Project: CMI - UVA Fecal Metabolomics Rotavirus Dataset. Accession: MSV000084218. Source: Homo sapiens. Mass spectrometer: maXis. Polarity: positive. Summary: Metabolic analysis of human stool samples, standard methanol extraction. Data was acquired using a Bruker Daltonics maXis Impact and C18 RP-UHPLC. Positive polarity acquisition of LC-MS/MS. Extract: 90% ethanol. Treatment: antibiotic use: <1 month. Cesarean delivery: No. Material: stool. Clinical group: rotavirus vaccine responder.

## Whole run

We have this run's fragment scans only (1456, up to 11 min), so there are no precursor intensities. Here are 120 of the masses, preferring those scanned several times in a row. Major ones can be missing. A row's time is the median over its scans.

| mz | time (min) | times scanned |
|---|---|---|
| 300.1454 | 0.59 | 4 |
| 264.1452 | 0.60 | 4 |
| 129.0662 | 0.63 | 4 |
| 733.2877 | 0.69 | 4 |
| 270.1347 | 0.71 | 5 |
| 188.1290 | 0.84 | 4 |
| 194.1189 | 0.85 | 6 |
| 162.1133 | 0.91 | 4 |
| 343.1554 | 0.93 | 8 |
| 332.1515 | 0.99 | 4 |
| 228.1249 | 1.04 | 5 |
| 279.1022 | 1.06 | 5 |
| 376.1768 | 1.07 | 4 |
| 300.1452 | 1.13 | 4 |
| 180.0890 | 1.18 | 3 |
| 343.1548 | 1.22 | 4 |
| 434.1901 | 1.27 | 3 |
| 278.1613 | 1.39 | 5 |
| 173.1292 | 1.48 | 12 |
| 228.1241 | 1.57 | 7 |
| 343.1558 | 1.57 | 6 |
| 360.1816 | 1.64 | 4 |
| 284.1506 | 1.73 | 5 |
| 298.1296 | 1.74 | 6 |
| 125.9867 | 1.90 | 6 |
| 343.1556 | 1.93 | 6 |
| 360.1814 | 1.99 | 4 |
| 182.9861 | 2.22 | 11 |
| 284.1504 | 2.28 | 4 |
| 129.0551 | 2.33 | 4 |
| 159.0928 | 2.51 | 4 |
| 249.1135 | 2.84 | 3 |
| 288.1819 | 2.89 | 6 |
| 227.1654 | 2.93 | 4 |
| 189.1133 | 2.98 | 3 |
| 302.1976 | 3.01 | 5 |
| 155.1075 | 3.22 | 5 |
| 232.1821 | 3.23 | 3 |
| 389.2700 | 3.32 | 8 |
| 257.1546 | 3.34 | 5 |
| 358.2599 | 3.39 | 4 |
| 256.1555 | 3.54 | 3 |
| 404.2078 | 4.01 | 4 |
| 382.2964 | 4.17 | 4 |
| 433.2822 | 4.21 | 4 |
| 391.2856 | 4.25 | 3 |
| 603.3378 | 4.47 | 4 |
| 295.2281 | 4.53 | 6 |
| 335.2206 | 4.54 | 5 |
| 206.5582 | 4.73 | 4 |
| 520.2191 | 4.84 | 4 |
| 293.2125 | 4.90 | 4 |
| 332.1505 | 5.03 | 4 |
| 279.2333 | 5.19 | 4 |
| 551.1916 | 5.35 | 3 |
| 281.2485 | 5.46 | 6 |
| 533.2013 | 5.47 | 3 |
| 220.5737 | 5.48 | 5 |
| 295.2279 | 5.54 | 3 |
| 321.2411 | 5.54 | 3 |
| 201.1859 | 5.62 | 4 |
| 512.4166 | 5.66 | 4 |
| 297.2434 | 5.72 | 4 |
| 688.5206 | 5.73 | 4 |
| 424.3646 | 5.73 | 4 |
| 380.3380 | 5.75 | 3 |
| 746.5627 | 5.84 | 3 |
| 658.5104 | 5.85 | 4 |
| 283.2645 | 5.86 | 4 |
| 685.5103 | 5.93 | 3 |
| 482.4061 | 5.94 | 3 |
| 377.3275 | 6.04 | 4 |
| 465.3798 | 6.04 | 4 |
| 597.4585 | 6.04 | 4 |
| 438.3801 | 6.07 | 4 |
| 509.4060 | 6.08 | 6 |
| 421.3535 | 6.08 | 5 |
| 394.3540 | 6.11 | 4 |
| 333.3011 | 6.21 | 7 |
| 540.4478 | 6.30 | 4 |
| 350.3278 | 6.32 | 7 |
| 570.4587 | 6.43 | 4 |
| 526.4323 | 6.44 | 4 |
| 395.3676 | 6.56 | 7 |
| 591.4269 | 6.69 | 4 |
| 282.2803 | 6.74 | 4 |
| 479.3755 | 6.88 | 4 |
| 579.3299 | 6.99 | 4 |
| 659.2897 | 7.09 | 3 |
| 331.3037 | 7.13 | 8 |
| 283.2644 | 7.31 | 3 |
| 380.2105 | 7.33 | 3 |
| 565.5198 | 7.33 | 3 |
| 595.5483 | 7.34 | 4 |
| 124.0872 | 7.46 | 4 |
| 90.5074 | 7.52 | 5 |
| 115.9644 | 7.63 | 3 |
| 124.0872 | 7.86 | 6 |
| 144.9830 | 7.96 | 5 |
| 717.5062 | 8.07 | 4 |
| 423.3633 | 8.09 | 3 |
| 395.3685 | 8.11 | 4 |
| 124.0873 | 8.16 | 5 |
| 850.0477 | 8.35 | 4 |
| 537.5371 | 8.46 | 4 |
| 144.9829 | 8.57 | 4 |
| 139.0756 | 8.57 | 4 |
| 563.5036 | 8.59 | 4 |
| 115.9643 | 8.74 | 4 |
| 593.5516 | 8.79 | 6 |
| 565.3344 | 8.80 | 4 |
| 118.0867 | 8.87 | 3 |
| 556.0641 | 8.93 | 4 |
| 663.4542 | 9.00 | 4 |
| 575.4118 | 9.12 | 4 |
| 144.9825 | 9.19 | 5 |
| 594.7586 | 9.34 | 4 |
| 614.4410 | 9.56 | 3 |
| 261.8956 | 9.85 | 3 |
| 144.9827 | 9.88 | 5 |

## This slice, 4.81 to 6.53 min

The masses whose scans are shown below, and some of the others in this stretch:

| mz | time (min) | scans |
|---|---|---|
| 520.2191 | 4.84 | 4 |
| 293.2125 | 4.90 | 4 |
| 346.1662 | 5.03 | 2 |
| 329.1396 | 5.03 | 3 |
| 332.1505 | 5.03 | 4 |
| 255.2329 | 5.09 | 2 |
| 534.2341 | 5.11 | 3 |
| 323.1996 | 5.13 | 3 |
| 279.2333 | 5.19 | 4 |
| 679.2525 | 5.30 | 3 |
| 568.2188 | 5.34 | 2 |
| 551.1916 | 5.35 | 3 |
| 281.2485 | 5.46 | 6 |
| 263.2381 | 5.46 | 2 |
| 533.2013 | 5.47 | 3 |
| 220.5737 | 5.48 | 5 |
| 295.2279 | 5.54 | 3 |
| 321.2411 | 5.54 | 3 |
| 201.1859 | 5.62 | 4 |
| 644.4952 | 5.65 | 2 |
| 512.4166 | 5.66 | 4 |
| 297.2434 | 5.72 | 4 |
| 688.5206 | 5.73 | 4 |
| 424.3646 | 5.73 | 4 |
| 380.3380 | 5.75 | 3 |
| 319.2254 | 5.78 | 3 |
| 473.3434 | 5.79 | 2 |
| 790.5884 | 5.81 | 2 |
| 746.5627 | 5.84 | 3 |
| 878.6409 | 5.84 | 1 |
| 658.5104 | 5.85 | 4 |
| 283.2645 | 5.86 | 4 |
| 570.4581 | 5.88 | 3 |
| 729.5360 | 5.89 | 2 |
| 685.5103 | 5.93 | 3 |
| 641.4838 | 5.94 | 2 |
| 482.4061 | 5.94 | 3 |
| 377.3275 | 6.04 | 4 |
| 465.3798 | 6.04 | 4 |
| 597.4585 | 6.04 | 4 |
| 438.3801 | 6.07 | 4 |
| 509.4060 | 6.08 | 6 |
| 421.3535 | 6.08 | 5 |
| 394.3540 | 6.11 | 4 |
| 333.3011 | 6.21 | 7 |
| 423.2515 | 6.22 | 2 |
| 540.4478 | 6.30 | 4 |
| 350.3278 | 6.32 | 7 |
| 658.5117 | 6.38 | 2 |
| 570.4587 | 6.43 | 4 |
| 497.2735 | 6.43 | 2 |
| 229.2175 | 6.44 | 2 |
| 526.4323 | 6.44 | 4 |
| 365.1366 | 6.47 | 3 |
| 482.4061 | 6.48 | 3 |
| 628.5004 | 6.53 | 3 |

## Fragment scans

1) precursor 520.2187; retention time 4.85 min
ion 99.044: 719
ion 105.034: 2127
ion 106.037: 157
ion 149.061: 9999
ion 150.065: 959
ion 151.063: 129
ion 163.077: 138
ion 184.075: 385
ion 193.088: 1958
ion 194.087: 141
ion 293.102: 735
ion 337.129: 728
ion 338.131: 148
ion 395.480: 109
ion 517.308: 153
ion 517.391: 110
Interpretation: Assigned ions: 337.129 C17H21O7+, 293.102 C15H17O6+, 193.088 C11H13O3+, 149.061 C9H9O2+, 105.034 C7H5O+, 99.044 C5H7O2+. Ion C26H34NO10+, likely [M+NH4]+ of C26H30O10; structure open. Class: Benzene and substituted derivatives.
Possible structures for C26H30O10 [M+NH4]+ (probability): O=C(CCC(=O)OCCOCCOC(=O)c1ccccc1)OCCOCCOC(=O)c1ccccc1 (in silico) (0.23); something else (0.77)

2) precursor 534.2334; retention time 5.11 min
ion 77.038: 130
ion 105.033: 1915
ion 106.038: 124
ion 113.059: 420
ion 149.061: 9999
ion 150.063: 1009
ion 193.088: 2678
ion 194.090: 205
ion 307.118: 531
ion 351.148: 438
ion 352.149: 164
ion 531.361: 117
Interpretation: Assigned product ions: 307.118 C16H19O6+, 193.088 C11H13O3+, 149.061 C9H9O2+, 113.059 C6H9O2+, 105.033 C7H5O+. Ion C27H36NO10+, likely [M+NH4]+ of C27H32O10; structure open. Class: Benzene and substituted derivatives.
Possible structures for C27H32O10 [M+NH4]+ (probability): O=C(CCCC(=O)OCCOCCOC(=O)c1ccccc1)OCCOCCOC(=O)c1ccccc1 (in silico) (0.20); something else (0.80)

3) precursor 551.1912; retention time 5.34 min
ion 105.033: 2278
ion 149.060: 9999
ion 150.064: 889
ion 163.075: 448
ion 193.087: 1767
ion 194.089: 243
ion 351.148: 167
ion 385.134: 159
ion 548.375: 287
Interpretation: Fragment formulas: 149.060 C9H9O2+, 105.033 C7H5O+. Ion formula C30H31O10+; adduct and structure open. Class: Benzene and substituted derivatives.

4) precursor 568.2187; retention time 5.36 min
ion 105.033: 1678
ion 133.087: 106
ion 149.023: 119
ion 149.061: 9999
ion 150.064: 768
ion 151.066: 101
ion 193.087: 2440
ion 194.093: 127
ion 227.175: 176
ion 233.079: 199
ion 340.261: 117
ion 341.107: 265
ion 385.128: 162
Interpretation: Fragments: 193.087 C11H13O3+, 149.061 C9H9O2+, 105.033 C7H5O+. Ion C30H34NO10+, likely [M+NH4]+ of C30H30O10; structure open.
Possible structures for C30H30O10 [M+NH4]+ (probability): O=C(OCCOCCOC(=O)c1ccccc1C(=O)OCCOCCOC(=O)c1ccccc1)c1ccccc1 (in silico) (0.19); something else (0.81)

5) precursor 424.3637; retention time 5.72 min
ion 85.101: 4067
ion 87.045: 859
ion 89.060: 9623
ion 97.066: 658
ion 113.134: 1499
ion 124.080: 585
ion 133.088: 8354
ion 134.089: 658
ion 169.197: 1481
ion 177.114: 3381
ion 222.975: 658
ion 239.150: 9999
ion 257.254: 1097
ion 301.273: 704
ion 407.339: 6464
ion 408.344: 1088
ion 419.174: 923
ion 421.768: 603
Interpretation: Fragments: 407.339 C22H47O6+, 239.150 C10H23O6+, 87.045 C4H7O2+, 85.101 C6H13+. [M+NH4]+ of C22H46O6; probably Laureth-5, CCCCCCCCCCCCOCCOCCOCCOCCOCCO or a near isomer. Class: Organooxygen compounds.

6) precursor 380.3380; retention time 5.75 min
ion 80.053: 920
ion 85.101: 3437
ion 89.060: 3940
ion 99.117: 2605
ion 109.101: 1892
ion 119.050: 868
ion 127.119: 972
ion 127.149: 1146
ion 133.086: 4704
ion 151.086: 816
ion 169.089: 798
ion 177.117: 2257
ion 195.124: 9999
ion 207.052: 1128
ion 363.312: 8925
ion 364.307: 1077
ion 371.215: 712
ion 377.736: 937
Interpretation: Assigned ions: 363.312 C20H43O5+, 195.124 C8H19O5+, 85.101 C6H13+. [M+NH4]+ of C20H42O5; probably 3,6,9,12-Tetraoxatetracosan-1-ol, CCCCCCCCCCCCOCCOCCOCCOCCO or a near isomer. Class: Organooxygen compounds.
Possible structures for C20H42O5 [M+NH4]+ (probability): 3,6,9,12-Tetraoxatetracosan-1-ol, CCCCCCCCCCCCOCCOCCOCCOCCO (0.43); 2-[2-[2-[2-(3-methylundecoxy)ethoxy]ethoxy]ethoxy]ethanol, CCCCCCCCC(C)CCOCCOCCOCCOCCO (0.05); something else (0.52)

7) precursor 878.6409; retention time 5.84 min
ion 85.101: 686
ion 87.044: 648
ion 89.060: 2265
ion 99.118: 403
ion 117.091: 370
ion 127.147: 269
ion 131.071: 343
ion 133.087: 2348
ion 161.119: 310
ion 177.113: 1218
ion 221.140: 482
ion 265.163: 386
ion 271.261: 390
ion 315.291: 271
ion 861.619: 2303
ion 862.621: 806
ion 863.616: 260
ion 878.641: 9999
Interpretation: Fragments: 861.619 C43H89O16+, 177.113 C8H17O4+, 133.087 C6H13O3+, 89.060 C4H9O2+, 87.044 C4H7O2+, 85.101 C6H13+. Best ion formula, uncertain: C43H92NO16+.
Possible structures for C43H88O16 [M+NH4]+ (probability): CCCCCCCCCCCCCOCCOCCOCCOCCOCCOCCOCCOCCOCCOCCOCCOCCOCCOCCOCCO (0.36); CC(C)CCCCCCCCCCOCCOCCOCCOCCOCCOCCOCCOCCOCCOCCOCCOCCOCCOCCOCCO (0.07); something else (0.57)

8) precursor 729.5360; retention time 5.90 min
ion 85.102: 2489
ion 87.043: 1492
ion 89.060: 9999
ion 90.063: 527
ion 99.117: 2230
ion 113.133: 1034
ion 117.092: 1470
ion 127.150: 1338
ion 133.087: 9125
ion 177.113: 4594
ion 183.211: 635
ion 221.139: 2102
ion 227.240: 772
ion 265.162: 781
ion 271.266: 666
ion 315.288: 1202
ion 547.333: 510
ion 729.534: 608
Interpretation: [M+H]+ of C37H76O13; a weak lead is CCCCCCCCCCCCCOCCOCCOCCOCCOCCOCCOCCOCCOCCOCCOCCOCCO or something close to it. Class: Organooxygen compounds.
Possible structures for C37H76O13 [M+H]+ (probability): CCCCCCCCCCCCCOCCOCCOCCOCCOCCOCCOCCOCCOCCOCCOCCOCCO (0.36); CC(C)CCCCCCCCCCOCCOCCOCCOCCOCCOCCOCCOCCOCCOCCOCCOCCO (0.06); CCCCCCC(CCCCC)COCCOCCOCCOCCOCCOCCOCCOCCOCCOCCOCCOCCO (0.05); CCCCCCCC(CCCCC)OCCOCCOCCOCCOCCOCCOCCOCCOCCOCCOCCOCCO (0.04); something else (0.49)

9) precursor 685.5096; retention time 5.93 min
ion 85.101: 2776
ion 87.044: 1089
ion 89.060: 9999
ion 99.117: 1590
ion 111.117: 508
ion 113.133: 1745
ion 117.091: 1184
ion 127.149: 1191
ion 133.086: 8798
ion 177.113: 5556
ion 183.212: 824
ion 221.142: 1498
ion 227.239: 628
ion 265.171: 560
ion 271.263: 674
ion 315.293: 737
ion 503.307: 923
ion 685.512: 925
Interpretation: Peaks explained: 177.113 C8H17O4+, 133.086 C6H13O3+, 89.060 C4H9O2+, 85.101 C6H13+. [M+H]+ of C35H72O12; a weak lead is CCCCCCCCCCCCCOCCOCCOCCOCCOCCOCCOCCOCCOCCOCCOCCO or something close to it. Class: Organooxygen compounds.
Possible structures for C35H72O12 [M+H]+ (probability): CCCCCCCCCCCCCOCCOCCOCCOCCOCCOCCOCCOCCOCCOCCOCCO (0.37); CC(C)CCCCCCCCCCOCCOCCOCCOCCOCCOCCOCCOCCOCCOCCOCCO (0.04); something else (0.59)

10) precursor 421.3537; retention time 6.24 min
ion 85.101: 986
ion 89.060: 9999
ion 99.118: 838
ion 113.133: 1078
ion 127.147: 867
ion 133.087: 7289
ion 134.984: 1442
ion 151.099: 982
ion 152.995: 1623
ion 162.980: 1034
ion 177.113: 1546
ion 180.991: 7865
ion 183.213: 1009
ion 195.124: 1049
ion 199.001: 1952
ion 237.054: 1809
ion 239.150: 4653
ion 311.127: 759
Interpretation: Assigned ions: 239.150 C10H23O6+, 113.133 C8H17+. Ion C23H49O6+, likely [M+H]+ of C23H48O6; structure open. Class: Organooxygen compounds.
Possible structures for C23H48O6 [M+H]+ (probability): 2-[2-[2-[2-(2-tridecoxyethoxy)ethoxy]ethoxy]ethoxy]ethanol, CCCCCCCCCCCCCOCCOCCOCCOCCOCCO (0.26); something else (0.74)

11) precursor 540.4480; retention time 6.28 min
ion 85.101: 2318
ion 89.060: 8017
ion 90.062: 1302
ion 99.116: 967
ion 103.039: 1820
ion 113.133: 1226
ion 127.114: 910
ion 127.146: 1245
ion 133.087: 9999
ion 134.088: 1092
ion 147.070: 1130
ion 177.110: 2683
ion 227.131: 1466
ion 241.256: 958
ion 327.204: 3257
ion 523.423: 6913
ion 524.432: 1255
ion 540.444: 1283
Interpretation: Fragments: 523.423 C28H59O8+, 327.204 C14H31O8+. Ion C28H62NO8+, likely [M+NH4]+ of C28H58O8; structure open. Class: Organooxygen compounds.
Possible structures for C28H58O8 [M+NH4]+ (probability): CCCCCCCCCCCCCCOCCOCCOCCOCCOCCOCCOCCO (0.52); something else (0.48)

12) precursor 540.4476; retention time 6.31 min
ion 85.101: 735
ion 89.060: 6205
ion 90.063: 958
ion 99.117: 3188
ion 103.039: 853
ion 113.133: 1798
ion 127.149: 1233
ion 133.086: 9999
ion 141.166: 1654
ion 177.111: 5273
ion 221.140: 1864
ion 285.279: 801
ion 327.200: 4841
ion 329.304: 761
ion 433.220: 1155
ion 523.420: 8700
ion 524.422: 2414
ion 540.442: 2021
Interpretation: Assigned ions: 523.420 C28H59O8+, 127.149 C9H19+, 113.133 C8H17+, 99.117 C7H15+. Ion C28H62NO8+, likely [M+NH4]+ of C28H58O8; structure open. Class: Organooxygen compounds.
Possible structures for C28H58O8 [M+NH4]+ (probability): CCCCCCCCCCCCCCOCCOCCOCCOCCOCCOCCOCCO (0.52); something else (0.48)

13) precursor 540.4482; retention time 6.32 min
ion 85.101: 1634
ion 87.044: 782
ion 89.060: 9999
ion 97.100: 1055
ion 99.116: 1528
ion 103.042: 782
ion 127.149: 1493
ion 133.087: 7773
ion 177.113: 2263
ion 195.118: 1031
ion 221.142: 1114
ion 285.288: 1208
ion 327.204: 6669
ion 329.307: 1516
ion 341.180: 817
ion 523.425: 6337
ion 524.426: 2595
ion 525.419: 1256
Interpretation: Peaks explained: 523.425 C28H59O8+, 327.204 C14H31O8+, 195.118 C15H15+, 127.149 C9H19+, 99.116 C7H15+, 85.101 C6H13+. Ion C28H62NO8+, likely [M+NH4]+ of C28H58O8; structure open. Class: Organooxygen compounds.
Possible structures for C28H58O8 [M+NH4]+ (probability): CCCCCCCCCCCCCCOCCOCCOCCOCCOCCOCCOCCO (0.52); something else (0.48)

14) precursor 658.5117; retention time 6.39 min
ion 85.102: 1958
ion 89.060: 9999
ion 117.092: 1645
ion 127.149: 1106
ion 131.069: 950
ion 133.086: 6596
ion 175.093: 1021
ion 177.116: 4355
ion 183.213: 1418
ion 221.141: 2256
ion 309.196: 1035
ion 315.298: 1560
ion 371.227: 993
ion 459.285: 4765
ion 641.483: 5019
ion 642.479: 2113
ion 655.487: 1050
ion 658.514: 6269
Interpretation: Fragment formulas: 641.483 C33H69O11+, 133.086 C6H13O3+, 89.060 C4H9O2+. Best ion formula, uncertain: C33H72NO11+. Class: Organooxygen compounds.

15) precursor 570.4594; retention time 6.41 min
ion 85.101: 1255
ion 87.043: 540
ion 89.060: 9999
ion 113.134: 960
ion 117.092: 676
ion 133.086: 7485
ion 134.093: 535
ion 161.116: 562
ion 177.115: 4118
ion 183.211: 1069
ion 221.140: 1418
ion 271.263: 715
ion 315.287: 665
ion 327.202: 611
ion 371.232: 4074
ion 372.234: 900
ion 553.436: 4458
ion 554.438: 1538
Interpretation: Assigned product ions: 133.086 C6H13O3+, 89.060 C4H9O2+. Ion formula C29H64NO9+; adduct and structure open. Class: Organooxygen compounds.

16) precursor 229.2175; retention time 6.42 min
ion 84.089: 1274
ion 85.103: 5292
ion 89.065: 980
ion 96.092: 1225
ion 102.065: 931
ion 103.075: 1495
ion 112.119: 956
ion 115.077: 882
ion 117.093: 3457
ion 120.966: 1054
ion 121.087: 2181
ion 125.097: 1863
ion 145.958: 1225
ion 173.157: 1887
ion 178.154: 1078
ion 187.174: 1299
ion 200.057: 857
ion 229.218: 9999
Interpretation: Ion formula C14H29O2+; adduct and structure open. This scan alone may not settle the call. Much of the strong signal is not assigned to this ion.

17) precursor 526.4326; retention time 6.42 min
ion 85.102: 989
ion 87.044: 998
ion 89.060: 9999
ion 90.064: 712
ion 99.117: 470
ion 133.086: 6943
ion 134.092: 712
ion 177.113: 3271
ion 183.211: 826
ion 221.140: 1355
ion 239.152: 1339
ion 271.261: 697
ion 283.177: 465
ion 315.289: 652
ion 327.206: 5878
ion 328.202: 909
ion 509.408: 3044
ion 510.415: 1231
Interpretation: Fragment formulas: 509.408 C27H57O8+, 87.044 C4H7O2+, 85.102 C6H13+. Ion C27H60NO8+, likely [M+NH4]+ of C27H56O8; structure open. Class: Organooxygen compounds.
Possible structures for C27H56O8 [M+NH4]+ (probability): CCCCCCCCCCCCCOCCOCCOCCOCCOCCOCCOCCO (0.19); CCCCCCCCCCCC(C)OCCOCCOCCOCCOCCOCCOCCO (in silico) (0.10); something else (0.71)

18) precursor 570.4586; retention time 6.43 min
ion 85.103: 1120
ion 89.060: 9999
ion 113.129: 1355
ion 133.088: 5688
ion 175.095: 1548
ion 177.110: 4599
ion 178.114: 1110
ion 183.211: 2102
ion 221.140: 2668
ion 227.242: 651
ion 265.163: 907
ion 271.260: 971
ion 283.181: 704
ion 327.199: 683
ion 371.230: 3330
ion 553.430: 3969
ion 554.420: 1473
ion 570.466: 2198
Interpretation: Ion C29H64NO9+, likely [M+NH4]+ of C29H60O9; structure open. Class: Organooxygen compounds. This scan alone may not settle the call.
Possible structures for C29H60O9 [M+NH4]+ (probability): CCCCCCCCCCCCCOCCOCCOCCOCCOCCOCCOCCOCCO (0.27); CC(C)CCCCCCCCCCOCCOCCOCCOCCOCCOCCOCCOCCO (0.06); something else (0.67)

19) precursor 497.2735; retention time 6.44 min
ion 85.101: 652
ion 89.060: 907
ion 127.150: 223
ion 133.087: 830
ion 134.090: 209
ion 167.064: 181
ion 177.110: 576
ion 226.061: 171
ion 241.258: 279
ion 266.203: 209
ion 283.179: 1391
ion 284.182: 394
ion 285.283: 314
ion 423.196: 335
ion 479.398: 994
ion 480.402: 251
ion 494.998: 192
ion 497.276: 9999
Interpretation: Ion formula C24H42NaO9+; adduct and structure open. This ion alone may not settle the call.

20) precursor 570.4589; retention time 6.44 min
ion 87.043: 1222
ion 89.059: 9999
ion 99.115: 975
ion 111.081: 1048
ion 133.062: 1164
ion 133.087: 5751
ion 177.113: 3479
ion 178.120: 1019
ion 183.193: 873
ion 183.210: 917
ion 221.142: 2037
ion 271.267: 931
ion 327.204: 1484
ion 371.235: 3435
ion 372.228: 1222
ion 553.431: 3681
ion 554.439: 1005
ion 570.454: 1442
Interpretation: Fragment formulas: 553.431 C29H61O9+, 133.087 C6H13O3+, 89.059 C4H9O2+. Best ion formula, uncertain: C29H64NO9+.

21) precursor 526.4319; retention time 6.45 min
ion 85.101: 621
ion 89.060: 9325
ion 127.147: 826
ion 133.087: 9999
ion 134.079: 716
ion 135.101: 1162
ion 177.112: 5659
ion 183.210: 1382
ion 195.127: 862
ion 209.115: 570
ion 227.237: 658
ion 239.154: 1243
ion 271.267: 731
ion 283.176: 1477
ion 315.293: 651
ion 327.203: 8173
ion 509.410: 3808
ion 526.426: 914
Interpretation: Assigned ions: 509.410 C27H57O8+, 327.203 C14H31O8+, 283.176 C12H27O7+. Ion C27H60NO8+, likely [M+NH4]+ of C27H56O8; structure open. Class: Organooxygen compounds.
Possible structures for C27H56O8 [M+NH4]+ (probability): CCCCCCCCCCCCCOCCOCCOCCOCCOCCOCCOCCO (0.19); CCCCCCCCCCCC(C)OCCOCCOCCOCCOCCOCCOCCO (in silico) (0.10); something else (0.71)

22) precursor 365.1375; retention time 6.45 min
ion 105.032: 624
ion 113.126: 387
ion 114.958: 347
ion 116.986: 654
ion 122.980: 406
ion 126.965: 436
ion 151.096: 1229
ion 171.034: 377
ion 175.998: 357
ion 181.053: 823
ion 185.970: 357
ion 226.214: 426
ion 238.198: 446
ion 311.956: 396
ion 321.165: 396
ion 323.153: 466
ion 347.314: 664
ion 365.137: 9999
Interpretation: Best ion formula, uncertain: C20H22NaO5+. This scan alone may not settle the call.

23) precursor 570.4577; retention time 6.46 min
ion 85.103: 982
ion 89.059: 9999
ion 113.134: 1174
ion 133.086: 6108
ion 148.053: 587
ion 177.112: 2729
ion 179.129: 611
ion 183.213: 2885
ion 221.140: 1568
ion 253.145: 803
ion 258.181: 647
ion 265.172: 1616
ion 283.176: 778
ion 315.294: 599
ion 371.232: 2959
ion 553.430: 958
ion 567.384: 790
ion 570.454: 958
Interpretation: Ion C29H64NO9+, likely [M+NH4]+ of C29H60O9; structure open. Class: Organooxygen compounds. This scan alone may not settle the call.
Possible structures for C29H60O9 [M+NH4]+ (probability): CCCCCCCCCCCCCOCCOCCOCCOCCOCCOCCOCCOCCO (0.27); CC(C)CCCCCCCCCCOCCOCCOCCOCCOCCOCCOCCOCCO (0.06); something else (0.67)

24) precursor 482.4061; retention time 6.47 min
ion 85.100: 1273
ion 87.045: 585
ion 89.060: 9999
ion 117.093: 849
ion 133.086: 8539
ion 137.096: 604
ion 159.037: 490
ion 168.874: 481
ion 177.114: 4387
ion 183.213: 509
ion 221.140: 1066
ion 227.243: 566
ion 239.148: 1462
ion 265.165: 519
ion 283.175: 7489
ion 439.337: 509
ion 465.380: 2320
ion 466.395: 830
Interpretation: Assigned ions: 465.380 C25H53O7+, 283.175 C12H27O7+, 137.096 C9H13O+, 87.045 C4H7O2+. Ion C25H56NO7+, likely [M+NH4]+ of C25H52O7; structure open. Class: Organooxygen compounds.

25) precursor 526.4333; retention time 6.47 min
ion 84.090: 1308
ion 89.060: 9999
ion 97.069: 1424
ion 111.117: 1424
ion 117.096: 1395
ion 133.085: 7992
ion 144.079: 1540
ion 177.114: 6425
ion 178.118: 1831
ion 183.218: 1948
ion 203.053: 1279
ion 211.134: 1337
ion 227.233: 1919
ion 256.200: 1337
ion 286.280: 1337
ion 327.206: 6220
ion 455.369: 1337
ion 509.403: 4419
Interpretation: Assigned ions: 211.134 C12H19O3+, 111.117 C8H15+. Best ion formula, uncertain: C27H60NO8+.

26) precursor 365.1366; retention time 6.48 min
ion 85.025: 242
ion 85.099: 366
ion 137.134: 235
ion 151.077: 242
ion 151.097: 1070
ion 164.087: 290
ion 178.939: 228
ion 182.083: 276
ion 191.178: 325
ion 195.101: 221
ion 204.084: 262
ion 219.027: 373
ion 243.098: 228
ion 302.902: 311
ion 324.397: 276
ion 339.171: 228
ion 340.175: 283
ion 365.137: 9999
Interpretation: Best ion formula, uncertain: C20H22NaO5+. This scan alone may not settle the call.

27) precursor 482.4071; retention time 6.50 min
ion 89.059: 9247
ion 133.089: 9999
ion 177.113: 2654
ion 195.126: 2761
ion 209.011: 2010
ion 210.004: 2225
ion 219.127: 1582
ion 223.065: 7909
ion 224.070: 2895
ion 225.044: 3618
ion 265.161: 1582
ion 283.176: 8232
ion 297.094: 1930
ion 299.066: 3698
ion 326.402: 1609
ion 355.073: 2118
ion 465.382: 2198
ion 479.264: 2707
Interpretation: Ion formula C25H56NO7+; adduct and structure open. This scan alone may not settle the call.

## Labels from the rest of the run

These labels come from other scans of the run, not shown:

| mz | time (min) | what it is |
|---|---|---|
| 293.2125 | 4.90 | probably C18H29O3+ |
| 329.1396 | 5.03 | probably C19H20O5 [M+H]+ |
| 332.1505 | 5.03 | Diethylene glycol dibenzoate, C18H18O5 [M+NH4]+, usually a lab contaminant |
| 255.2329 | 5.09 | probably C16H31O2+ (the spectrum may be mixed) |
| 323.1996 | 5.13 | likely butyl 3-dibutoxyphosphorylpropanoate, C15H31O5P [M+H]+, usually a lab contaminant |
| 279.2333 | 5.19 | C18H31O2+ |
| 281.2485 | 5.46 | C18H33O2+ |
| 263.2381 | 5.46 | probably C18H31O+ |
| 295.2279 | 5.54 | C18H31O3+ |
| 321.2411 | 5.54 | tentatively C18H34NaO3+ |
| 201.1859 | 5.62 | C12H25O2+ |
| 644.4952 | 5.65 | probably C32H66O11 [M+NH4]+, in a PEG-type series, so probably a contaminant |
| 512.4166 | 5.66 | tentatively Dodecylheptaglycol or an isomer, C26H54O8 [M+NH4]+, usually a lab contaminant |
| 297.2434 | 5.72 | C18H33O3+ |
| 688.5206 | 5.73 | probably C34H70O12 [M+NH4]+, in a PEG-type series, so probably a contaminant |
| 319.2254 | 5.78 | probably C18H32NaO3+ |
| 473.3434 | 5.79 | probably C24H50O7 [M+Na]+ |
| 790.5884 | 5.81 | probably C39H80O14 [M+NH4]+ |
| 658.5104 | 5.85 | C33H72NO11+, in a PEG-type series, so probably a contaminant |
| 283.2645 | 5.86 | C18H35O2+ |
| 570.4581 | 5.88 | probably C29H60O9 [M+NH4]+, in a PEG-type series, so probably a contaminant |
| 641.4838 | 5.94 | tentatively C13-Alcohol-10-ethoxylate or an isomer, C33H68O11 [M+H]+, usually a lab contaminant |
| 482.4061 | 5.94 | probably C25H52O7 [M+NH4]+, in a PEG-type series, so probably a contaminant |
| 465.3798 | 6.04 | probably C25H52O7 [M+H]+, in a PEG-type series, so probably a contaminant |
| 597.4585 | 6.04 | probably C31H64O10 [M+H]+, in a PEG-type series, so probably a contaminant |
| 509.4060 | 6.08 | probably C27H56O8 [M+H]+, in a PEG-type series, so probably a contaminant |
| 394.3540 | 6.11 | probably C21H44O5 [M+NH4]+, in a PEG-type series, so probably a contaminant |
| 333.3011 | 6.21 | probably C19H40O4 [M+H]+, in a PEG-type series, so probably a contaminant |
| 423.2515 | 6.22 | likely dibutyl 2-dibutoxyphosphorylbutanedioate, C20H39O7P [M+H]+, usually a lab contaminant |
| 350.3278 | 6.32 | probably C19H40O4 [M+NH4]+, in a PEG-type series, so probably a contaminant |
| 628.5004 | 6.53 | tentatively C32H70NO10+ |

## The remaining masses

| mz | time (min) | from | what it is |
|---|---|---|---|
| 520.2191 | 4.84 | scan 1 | probably C26H30O10 [M+NH4]+ |
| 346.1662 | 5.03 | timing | probably [M+NH4]+ of the molecule that gives 329.1396 (C19H20O5) |
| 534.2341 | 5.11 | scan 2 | probably C27H32O10 [M+NH4]+ |
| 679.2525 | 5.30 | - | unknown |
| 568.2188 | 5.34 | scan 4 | probably C30H30O10 [M+NH4]+ |
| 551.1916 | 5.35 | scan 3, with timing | probably [M+H]+ of the molecule that gives 568.2188 (C30H30O10) |
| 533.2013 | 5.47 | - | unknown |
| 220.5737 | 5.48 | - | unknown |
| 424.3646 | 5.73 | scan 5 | likely Laureth-5 or an isomer, C22H46O6 [M+NH4]+, usually a lab contaminant |
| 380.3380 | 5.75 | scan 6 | likely 3,6,9,12-Tetraoxatetracosan-1-ol or an isomer, C20H42O5 [M+NH4]+, usually a lab contaminant |
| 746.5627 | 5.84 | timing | probably [M+NH4]+ of the molecule that gives 729.5360 (C37H76O13), usually a lab contaminant |
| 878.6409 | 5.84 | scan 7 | tentatively C43H92NO16+ |
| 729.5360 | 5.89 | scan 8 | tentatively CCCCCCCCCCCCCOCCOCCOCCOCCOCCOCCOCCOCCOCCOCCOCCOCCO or an isomer, C37H76O13 [M+H]+, usually a lab contaminant |
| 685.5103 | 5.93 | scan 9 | tentatively CCCCCCCCCCCCCOCCOCCOCCOCCOCCOCCOCCOCCOCCOCCOCCO or an isomer, C35H72O12 [M+H]+, usually a lab contaminant |
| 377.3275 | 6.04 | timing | probably [M+H]+ of the molecule that gives 394.3540 (C21H44O5), in a PEG-type series, so probably a contaminant |
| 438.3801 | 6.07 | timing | probably [M+NH4]+ of the molecule that gives 421.3535 (C23H48O6), in a PEG-type series, so probably a contaminant |
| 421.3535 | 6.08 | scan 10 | probably C23H48O6 [M+H]+, in a PEG-type series, so probably a contaminant |
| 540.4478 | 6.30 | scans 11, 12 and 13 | probably C28H58O8 [M+NH4]+ |
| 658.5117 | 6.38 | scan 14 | tentatively C33H72NO11+ |
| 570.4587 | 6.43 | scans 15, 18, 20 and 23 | probably C29H60O9 [M+NH4]+ |
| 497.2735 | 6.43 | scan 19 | probably C24H42NaO9+ |
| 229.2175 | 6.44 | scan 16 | probably C14H29O2+ (the spectrum may be mixed) |
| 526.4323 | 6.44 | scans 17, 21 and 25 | probably C27H56O8 [M+NH4]+ |
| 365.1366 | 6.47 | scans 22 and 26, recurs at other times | tentatively C20H22NaO5+ (perhaps background, or a peak's tail) |
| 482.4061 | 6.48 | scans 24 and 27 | probably C25H52O7 [M+NH4]+ |

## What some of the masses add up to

- At 5.03 min, 2 masses probably come from one molecule, C19H20O5: 329.1396 [M+H]+ and 346.1662 [M+NH4]+.
- At 5.34 min, 2 masses probably come from one molecule, C30H30O10: 568.2188 [M+NH4]+ and 551.1916 [M+H]+.
- At 5.89 min, 2 masses probably come from one molecule, tentatively CCCCCCCCCCCCCOCCOCCOCCOCCOCCOCCOCCOCCOCCOCCOCCOCCO or an isomer (C37H76O13), usually a lab contaminant: 729.5360 [M+H]+ and 746.5627 [M+NH4]+.
- At 6.08 min, 2 masses probably come from one molecule, C23H48O6, in a PEG-type series, so probably a contaminant: 421.3535 [M+H]+ and 438.3801 [M+NH4]+.
- At 6.11 min, 2 masses probably come from one molecule, C21H44O5, in a PEG-type series, so probably a contaminant: 394.3540 [M+NH4]+ and 377.3275 [M+H]+.